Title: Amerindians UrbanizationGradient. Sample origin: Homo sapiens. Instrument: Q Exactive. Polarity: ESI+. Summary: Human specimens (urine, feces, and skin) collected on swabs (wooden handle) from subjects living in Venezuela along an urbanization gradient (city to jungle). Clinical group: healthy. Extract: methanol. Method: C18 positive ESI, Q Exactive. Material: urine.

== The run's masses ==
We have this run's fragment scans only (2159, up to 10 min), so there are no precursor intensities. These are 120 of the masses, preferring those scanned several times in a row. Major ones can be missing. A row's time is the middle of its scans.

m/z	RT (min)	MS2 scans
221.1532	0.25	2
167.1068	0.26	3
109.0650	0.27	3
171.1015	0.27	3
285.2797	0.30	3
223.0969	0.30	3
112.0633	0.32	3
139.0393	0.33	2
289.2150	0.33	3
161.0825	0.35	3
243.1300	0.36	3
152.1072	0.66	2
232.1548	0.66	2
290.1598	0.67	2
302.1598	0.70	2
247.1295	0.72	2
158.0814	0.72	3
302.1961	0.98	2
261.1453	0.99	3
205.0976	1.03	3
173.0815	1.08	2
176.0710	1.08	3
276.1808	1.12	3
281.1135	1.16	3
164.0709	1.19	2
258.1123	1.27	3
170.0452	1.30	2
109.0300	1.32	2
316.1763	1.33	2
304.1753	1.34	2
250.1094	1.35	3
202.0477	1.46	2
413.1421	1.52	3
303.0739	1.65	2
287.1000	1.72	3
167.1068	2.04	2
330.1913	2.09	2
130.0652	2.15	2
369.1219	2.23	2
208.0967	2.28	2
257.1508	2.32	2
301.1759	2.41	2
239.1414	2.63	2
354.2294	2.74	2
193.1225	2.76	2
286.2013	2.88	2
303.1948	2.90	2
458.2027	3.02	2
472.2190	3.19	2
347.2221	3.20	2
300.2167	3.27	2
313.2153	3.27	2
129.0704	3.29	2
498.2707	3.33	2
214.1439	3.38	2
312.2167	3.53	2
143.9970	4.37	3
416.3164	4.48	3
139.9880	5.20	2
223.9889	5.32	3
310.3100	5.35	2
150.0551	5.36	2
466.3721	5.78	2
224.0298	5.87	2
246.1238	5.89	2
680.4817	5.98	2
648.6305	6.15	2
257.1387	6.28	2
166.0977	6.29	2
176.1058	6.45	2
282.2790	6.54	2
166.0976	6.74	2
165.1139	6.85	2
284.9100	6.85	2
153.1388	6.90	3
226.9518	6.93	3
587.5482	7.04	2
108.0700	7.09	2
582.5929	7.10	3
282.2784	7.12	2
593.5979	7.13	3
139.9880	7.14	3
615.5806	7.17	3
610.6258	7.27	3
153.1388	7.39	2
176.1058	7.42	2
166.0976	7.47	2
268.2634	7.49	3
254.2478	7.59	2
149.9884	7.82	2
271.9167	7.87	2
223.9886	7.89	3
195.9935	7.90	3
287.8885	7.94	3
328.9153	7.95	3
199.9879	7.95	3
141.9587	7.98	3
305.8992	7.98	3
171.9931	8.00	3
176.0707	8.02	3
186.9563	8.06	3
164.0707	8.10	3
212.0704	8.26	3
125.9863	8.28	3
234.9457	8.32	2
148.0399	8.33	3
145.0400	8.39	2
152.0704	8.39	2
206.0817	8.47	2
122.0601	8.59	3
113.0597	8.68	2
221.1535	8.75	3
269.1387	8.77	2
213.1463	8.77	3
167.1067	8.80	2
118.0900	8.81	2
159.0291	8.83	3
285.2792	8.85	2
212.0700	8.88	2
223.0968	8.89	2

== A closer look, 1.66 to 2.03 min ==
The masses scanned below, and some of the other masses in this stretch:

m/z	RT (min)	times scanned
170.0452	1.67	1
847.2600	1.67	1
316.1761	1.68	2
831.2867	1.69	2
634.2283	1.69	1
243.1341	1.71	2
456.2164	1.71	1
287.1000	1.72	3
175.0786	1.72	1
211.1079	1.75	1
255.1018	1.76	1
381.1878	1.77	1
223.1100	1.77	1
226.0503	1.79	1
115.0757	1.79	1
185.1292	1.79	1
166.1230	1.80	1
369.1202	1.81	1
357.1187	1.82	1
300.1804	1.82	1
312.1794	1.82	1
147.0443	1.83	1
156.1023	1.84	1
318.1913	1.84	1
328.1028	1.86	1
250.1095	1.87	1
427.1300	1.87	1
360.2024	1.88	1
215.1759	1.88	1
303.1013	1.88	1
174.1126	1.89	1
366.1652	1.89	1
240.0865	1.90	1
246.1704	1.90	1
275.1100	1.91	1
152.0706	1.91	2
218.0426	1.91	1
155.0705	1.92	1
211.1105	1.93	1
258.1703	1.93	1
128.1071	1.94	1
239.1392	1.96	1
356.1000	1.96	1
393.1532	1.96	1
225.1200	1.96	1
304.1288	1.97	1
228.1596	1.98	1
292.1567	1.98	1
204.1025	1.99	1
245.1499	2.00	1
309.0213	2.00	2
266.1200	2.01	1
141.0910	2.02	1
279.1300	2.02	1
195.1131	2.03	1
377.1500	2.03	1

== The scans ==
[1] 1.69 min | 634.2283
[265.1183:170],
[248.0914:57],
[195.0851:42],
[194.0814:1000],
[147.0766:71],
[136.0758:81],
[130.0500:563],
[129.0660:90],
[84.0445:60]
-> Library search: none. No confident formula. Low-mass fragments fit 147.0766 C5H11N2O3+, 130.0500 C5H8NO3+, 129.0660 C5H9N2O2+, 84.0445 C4H6NO+.

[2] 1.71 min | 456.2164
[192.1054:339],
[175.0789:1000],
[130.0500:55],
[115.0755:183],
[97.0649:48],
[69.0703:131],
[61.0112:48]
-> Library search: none. Ranked ion formulas (unconfirmed): C21H34N3O6S+ 0.32. Low-mass fragments fit 130.0500 C5H8NO3+, 69.0703 C5H9+.

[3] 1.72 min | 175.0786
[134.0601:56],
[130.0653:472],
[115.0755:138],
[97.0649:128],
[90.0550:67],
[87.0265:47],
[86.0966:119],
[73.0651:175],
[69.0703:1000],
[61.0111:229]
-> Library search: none. No confident formula. Low-mass fragments fit 73.0651 C4H9O+, 69.0703 C5H9+.

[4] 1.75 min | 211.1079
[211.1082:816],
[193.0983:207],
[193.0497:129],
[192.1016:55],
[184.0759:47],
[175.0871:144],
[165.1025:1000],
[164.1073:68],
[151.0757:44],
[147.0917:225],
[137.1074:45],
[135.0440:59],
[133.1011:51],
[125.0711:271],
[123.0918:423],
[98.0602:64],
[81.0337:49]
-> Likely formula C10H14N2O3 ([M+H]+, ion C10H15N2O3+). Confidence 0.74.
Assigned peaks: 211.1082 = C10H15N2O3+ (precursor) | 193.0983 = C10H13N2O2+ | 175.0871 = C10H11N2O+ | 165.1025 = C9H13N2O+ | 151.0757 = C9H11O2+ | 147.0917 = C9H11N2+ | 137.1074 = C8H13N2+ | 135.0440 = C8H7O2+ | 125.0711 = C6H9N2O+ | 123.0918 = C7H11N2+ | 98.0602 = C5H8NO+ | 81.0337 = C5H5O+

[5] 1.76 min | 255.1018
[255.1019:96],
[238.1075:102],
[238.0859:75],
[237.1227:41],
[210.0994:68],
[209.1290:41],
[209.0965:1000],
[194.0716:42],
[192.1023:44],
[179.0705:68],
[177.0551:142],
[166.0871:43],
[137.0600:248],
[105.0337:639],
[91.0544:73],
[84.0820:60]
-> Tentatively Ketoprofen, CC(C(=O)O)c1cccc(C(=O)c2ccccc2)c1 (C16H14O3, [M+H]+). Confidence 0.54.
Assigned peaks: 255.1019 = C16H15O3+ (precursor) | 209.0965 = C15H13O+ | 179.0705 = C10H11O3+ | 177.0551 = C10H9O3+ | 137.0600 = C8H9O2+ | 105.0337 = C7H5O+ | 91.0544 = C7H7+
Chance of each structure for C16H14O3 [M+H]+: Ketoprofen, CC(C(=O)O)c1cccc(C(=O)c2ccccc2)c1 (0.54) | 1-(4-benzoylphenyl)-2-hydroxypropan-1-one, CC(O)C(=O)c1ccc(C(=O)c2ccccc2)cc1 (0.11) | 2-(4-methylphenyl)-3-oxo-3-phenylpropanoic acid, Cc1ccc(C(C(=O)O)C(=O)c2ccccc2)cc1 (0.05) | other (0.30)

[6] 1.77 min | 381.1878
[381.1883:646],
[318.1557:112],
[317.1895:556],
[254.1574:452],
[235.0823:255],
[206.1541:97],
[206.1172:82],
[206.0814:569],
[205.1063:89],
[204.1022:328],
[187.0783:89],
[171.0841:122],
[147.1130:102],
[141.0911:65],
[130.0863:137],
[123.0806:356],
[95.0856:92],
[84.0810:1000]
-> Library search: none. Ranked ion formulas (unconfirmed): C16H33N2O4S2+ 0.33. Low-mass fragments fit 147.1130 C6H15N2O2+, 95.0856 C7H11+, 84.0810 C5H10N+.

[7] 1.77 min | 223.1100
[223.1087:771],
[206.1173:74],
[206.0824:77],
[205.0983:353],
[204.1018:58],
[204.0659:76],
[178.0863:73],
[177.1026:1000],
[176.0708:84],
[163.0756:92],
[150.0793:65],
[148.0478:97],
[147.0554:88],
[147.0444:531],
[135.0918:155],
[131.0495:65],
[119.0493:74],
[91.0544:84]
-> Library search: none. No confident formula. Low-mass fragments fit 91.0544 C7H7+.

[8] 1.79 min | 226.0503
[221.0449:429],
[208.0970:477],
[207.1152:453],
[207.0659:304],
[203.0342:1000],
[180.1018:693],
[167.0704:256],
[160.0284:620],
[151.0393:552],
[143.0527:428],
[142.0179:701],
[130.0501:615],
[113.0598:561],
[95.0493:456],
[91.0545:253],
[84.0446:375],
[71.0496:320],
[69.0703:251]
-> Best ion formula, uncertain: C8H13NNaO3S+. Another ion of the same compound would help confirm this.

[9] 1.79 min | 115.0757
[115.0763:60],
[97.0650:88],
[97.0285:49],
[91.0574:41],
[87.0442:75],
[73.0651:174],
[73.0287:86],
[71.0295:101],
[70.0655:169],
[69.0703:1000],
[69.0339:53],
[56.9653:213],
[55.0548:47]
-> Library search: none. No confident formula. Losses from the precursor: C2H2O to 73.0651, CH2O2 to 69.0703. Low-mass fragments fit 87.0442 C4H7O2+, 73.0651 C4H9O+, 73.0287 C3H5O2+, 70.0655 C4H8N+, 69.0703 C5H9+, 69.0339 C4H5O+.

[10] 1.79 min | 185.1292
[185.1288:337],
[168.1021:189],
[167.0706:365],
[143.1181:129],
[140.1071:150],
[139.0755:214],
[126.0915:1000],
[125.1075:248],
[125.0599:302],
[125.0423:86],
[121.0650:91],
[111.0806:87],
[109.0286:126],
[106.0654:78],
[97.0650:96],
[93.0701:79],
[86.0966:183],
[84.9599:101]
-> Likely formula C9H16N2O2 ([M+H]+, ion C9H17N2O2+). Confidence 0.84.
Assigned peaks: 185.1288 = C9H17N2O2+ (precursor) | 168.1021 = C9H14NO2+ | 143.1181 = C7H15N2O+ | 140.1071 = C8H14NO+ | 139.0755 = C8H11O2+ | 126.0915 = C7H12NO+ | 125.1075 = C7H13N2+ | 125.0599 = C7H9O2+ | 121.0650 = C8H9O+ | 111.0806 = C7H11O+ | 106.0654 = C7H8N+ | 97.0650 = C6H9O+ | 93.0701 = C7H9+ | 86.0966 = C5H12N+

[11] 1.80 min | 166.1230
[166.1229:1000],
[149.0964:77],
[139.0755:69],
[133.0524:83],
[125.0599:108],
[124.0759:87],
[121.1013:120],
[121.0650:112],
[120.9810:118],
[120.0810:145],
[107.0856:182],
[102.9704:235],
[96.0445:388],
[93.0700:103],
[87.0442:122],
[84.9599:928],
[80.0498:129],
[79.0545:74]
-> Best ion formula, uncertain: C10H16NO+.

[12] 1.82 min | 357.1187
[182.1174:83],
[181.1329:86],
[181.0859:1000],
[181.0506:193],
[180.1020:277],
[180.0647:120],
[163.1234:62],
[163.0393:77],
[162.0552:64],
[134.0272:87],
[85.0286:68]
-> Best ion formula, uncertain: C16H21O9+. Confidence 0.59.
Assigned peaks: 181.0859 = C10H13O3+ | 181.0506 = C9H9O4+ | 163.0393 = C9H7O3+ | 85.0286 = C4H5O2+

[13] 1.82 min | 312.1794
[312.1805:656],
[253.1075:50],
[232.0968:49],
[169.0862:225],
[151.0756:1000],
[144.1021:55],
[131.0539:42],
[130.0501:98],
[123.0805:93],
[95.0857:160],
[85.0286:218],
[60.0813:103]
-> Ion formula C16H26NO5+; adduct and structure open. Confidence 0.97. Likely class: Fatty Acyls.
Assigned peaks: 312.1805 = C16H26NO5+ (precursor) | 253.1075 = C13H17O5+ | 232.0968 = C13H14NO3+ | 169.0862 = C9H13O3+ | 151.0756 = C9H11O2+ | 144.1021 = C7H14NO2+ | 130.0501 = C5H8NO3+ | 123.0805 = C8H11O+ | 95.0857 = C7H11+ | 85.0286 = C4H5O2+ | 60.0813 = C3H10N+

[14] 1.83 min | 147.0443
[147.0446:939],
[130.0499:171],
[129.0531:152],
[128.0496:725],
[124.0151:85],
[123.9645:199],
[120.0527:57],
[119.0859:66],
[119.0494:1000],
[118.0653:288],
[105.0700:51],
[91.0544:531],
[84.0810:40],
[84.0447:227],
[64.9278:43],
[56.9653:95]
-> Ion formula C9H7O2+; adduct and structure open. A better scan would help confirm this.

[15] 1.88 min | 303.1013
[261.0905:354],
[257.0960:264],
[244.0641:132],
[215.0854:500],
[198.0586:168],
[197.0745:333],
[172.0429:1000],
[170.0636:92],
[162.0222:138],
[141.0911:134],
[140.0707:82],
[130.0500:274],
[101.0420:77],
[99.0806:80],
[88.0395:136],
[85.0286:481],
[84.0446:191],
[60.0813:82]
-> Likely formula C12H18N2O5S ([M+H]+, ion C12H19N2O5S+). Confidence 0.87. Likely class: Carboxylic acids and derivatives.
Assigned peaks: 261.0905 = C10H17N2O4S+ | 257.0960 = C11H17N2O3S+ | 244.0641 = C10H14NO4S+ | 215.0854 = C9H15N2O2S+ | 198.0586 = C9H12NO2S+ | 197.0745 = C9H13N2OS+ | 172.0429 = C7H10NO2S+ | 170.0636 = C8H12NOS+ | 162.0222 = C5H8NO3S+ | 141.0911 = C8H13O2+ | 140.0707 = C7H10NO2+ | 130.0500 = C5H8NO3+ | 101.0420 = C5H9S+ | 99.0806 = C6H11O+ | 88.0395 = C3H6NO2+ | 85.0286 = C4H5O2+ | 84.0446 = C4H6NO+ | 60.0813 = C3H10N+

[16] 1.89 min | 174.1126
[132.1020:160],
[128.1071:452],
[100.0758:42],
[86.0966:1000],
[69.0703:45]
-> Tentatively N-acetyl-l-leucine, CC(=O)NC(CC(C)C)C(=O)O or a related isomer (C8H15NO3, [M+H]+). Confidence 0.63.
Assigned peaks: 132.1020 = C6H14NO2+ | 128.1071 = C7H14NO+ | 100.0758 = C5H10NO+ | 86.0966 = C5H12N+ | 69.0703 = C5H9+

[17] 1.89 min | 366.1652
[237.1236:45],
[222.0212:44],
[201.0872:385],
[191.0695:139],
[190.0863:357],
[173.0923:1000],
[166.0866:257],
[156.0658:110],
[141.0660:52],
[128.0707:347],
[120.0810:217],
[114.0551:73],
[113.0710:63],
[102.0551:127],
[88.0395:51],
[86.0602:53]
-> Likely formula C17H23N3O6 ([M+H]+, ion C17H24N3O6+). Confidence 0.99.
Assigned peaks: 237.1236 = C12H17N2O3+ | 201.0872 = C8H13N2O4+ | 190.0863 = C11H12NO2+ | 173.0923 = C7H13N2O3+ | 166.0866 = C9H12NO2+ | 156.0658 = C7H10NO3+ | 141.0660 = C6H9N2O2+ | 128.0707 = C6H10NO2+ | 120.0810 = C8H10N+ | 114.0551 = C5H8NO2+ | 113.0710 = C5H9N2O+ | 102.0551 = C4H8NO2+ | 88.0395 = C3H6NO2+ | 86.0602 = C4H8NO+

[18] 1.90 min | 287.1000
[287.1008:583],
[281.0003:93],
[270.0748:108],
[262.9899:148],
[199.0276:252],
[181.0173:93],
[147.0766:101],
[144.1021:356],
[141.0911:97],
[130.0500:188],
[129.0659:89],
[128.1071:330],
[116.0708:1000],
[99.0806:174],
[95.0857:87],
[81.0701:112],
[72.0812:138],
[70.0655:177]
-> Tentatively Phenylacetylglutamine, NC(=O)CCC(NC(=O)Cc1ccccc1)C(=O)O or a related isomer (C13H16N2O4, [M+Na]+). Confidence 0.69.
Assigned peaks: 287.1008 = C13H16N2NaO4+ (precursor) | 270.0748 = C13H13NNaO4+ | 147.0766 = C5H11N2O3+ | 144.1021 = C7H14NO2+ | 141.0911 = C8H13O2+ | 130.0500 = C5H8NO3+ | 129.0659 = C5H9N2O2+ | 128.1071 = C7H14NO+ | 116.0708 = C5H10NO2+ | 99.0806 = C6H11O+ | 95.0857 = C7H11+ | 81.0701 = C6H9+ | 72.0812 = C4H10N+ | 70.0655 = C4H8N+
Chance of each structure for C13H16N2O4 [M+Na]+: Phenylacetylglutamine, NC(=O)CCC(NC(=O)Cc1ccccc1)C(=O)O (0.26) | other (0.74)

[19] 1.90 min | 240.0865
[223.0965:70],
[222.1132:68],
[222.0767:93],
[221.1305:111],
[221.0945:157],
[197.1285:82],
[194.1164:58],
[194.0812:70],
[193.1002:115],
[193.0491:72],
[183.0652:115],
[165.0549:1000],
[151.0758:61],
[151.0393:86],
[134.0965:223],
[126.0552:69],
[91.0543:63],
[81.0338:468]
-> Ion formula C11H14NO5+; adduct and structure open. Confidence 0.99. Likely class: Carboxylic acids and derivatives.
Assigned peaks: 222.0767 = C11H12NO4+ | 194.0812 = C10H12NO3+ | 193.0491 = C10H9O4+ | 183.0652 = C9H11O4+ | 165.0549 = C9H9O3+ | 151.0758 = C9H11O2+ | 151.0393 = C8H7O3+ | 134.0965 = C9H12N+ | 126.0552 = C6H8NO2+ | 91.0543 = C7H7+ | 81.0338 = C5H5O+

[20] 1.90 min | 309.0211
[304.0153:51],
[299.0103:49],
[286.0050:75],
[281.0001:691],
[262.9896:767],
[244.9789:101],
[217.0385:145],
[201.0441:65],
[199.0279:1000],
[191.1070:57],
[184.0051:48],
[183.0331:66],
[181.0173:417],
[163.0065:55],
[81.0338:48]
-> Reads as calcium adduct ion (CaC11H13N2O4S+). Confidence 0.67.

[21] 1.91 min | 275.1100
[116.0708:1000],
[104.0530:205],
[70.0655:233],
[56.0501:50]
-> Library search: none. No confident formula. Low-mass fragments fit 116.0708 C5H10NO2+, 70.0655 C4H8N+, 56.0501 C3H6N+.

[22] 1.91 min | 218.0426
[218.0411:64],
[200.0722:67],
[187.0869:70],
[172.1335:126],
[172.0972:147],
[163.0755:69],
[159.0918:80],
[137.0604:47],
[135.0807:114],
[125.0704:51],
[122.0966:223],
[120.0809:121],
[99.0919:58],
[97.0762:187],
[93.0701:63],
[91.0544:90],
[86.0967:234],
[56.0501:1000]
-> Ion formula C9H9NNaO4+; adduct and structure open. Another ion of the same compound would help confirm this.

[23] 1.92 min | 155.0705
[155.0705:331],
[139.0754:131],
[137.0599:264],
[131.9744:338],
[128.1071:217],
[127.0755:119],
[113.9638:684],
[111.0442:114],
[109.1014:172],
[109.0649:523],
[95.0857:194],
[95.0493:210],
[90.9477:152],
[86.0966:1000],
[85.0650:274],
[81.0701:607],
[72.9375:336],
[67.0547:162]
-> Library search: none. No confident formula. Losses from the precursor: H2O to 137.0599, CH2O2 to 109.0649, C2H4O2 to 95.0493, C2H2O3 to 81.0701. Low-mass fragments fit 95.0857 C7H11+, 85.0650 C5H9O+, 81.0701 C6H9+, 67.0547 C5H7+.

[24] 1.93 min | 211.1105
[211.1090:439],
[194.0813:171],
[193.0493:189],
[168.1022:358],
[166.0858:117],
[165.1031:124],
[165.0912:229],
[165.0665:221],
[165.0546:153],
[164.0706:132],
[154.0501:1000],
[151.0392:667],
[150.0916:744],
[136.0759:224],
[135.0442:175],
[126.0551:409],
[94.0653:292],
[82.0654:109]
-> Best ion formula, uncertain: C13H16NaO+. Another ion of the same compound would help confirm this. Much of the strong signal is not assigned to this ion.

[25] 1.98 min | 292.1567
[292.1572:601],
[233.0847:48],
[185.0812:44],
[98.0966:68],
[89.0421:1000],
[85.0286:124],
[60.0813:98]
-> Best ion formula, uncertain: C13H26NO4S+. A better scan would help confirm this. Confidence 0.70.
Assigned peaks: 292.1572 = C13H26NO4S+ (precursor) | 233.0847 = C10H17O4S+ | 185.0812 = C9H13O4+ | 98.0966 = C6H12N+ | 89.0421 = C4H9S+ | 85.0286 = C4H5O2+ | 60.0813 = C3H10N+

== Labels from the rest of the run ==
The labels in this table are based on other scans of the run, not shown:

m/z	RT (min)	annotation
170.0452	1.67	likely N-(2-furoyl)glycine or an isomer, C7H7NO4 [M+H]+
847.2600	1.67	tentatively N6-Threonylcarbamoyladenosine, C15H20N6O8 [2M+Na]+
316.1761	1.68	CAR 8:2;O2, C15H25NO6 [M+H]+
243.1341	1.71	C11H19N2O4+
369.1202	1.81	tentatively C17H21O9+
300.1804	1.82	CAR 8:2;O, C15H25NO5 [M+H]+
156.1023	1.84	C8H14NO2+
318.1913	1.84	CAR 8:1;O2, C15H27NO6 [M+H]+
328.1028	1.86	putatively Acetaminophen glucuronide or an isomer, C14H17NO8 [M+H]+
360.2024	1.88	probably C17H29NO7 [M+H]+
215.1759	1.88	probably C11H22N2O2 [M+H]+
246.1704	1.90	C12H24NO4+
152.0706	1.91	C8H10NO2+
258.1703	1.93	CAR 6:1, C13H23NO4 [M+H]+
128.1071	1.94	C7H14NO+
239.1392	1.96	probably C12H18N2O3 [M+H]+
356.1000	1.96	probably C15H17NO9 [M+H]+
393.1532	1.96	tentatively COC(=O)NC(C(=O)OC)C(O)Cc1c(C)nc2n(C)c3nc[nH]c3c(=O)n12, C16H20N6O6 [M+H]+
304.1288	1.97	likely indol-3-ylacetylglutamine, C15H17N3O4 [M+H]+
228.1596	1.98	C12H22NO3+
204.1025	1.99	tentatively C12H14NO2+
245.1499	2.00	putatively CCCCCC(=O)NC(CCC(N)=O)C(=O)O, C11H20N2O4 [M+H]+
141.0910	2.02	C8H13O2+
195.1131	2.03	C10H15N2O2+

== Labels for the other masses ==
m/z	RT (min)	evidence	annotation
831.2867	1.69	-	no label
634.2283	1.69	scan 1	no label
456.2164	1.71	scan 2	no label
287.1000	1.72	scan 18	tentatively Phenylacetylglutamine or an isomer, C13H16N2O4 [M+Na]+
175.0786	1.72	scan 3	no label
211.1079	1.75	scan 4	probably C10H14N2O3 [M+H]+
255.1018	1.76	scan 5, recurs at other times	tentatively Ketoprofen, C16H14O3 [M+H]+ (perhaps background, or a peak's tail)
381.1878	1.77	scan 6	no label
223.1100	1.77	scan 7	no label
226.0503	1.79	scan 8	tentatively C8H13NNaO3S+
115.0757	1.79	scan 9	no label
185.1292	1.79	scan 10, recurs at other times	probably C9H16N2O2 [M+H]+ (perhaps background, or a peak's tail)
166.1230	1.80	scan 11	tentatively C10H16NO+
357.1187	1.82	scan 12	tentatively C16H21O9+
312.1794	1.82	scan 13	C16H26NO5+
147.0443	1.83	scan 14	probably C9H7O2+
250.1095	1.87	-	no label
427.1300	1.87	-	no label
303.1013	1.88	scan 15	probably C12H18N2O5S [M+H]+
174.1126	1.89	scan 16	tentatively N-acetyl-l-leucine or an isomer, C8H15NO3 [M+H]+
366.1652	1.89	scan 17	probably C17H23N3O6 [M+H]+
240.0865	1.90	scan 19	C11H14NO5+
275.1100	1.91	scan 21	no label
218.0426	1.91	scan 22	probably C9H9NNaO4+
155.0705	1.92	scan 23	no label
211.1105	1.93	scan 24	tentatively C13H16NaO+ (the spectrum may be mixed)
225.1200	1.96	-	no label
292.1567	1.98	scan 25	tentatively C13H26NO4S+
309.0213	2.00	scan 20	probably a calcium adduct ion
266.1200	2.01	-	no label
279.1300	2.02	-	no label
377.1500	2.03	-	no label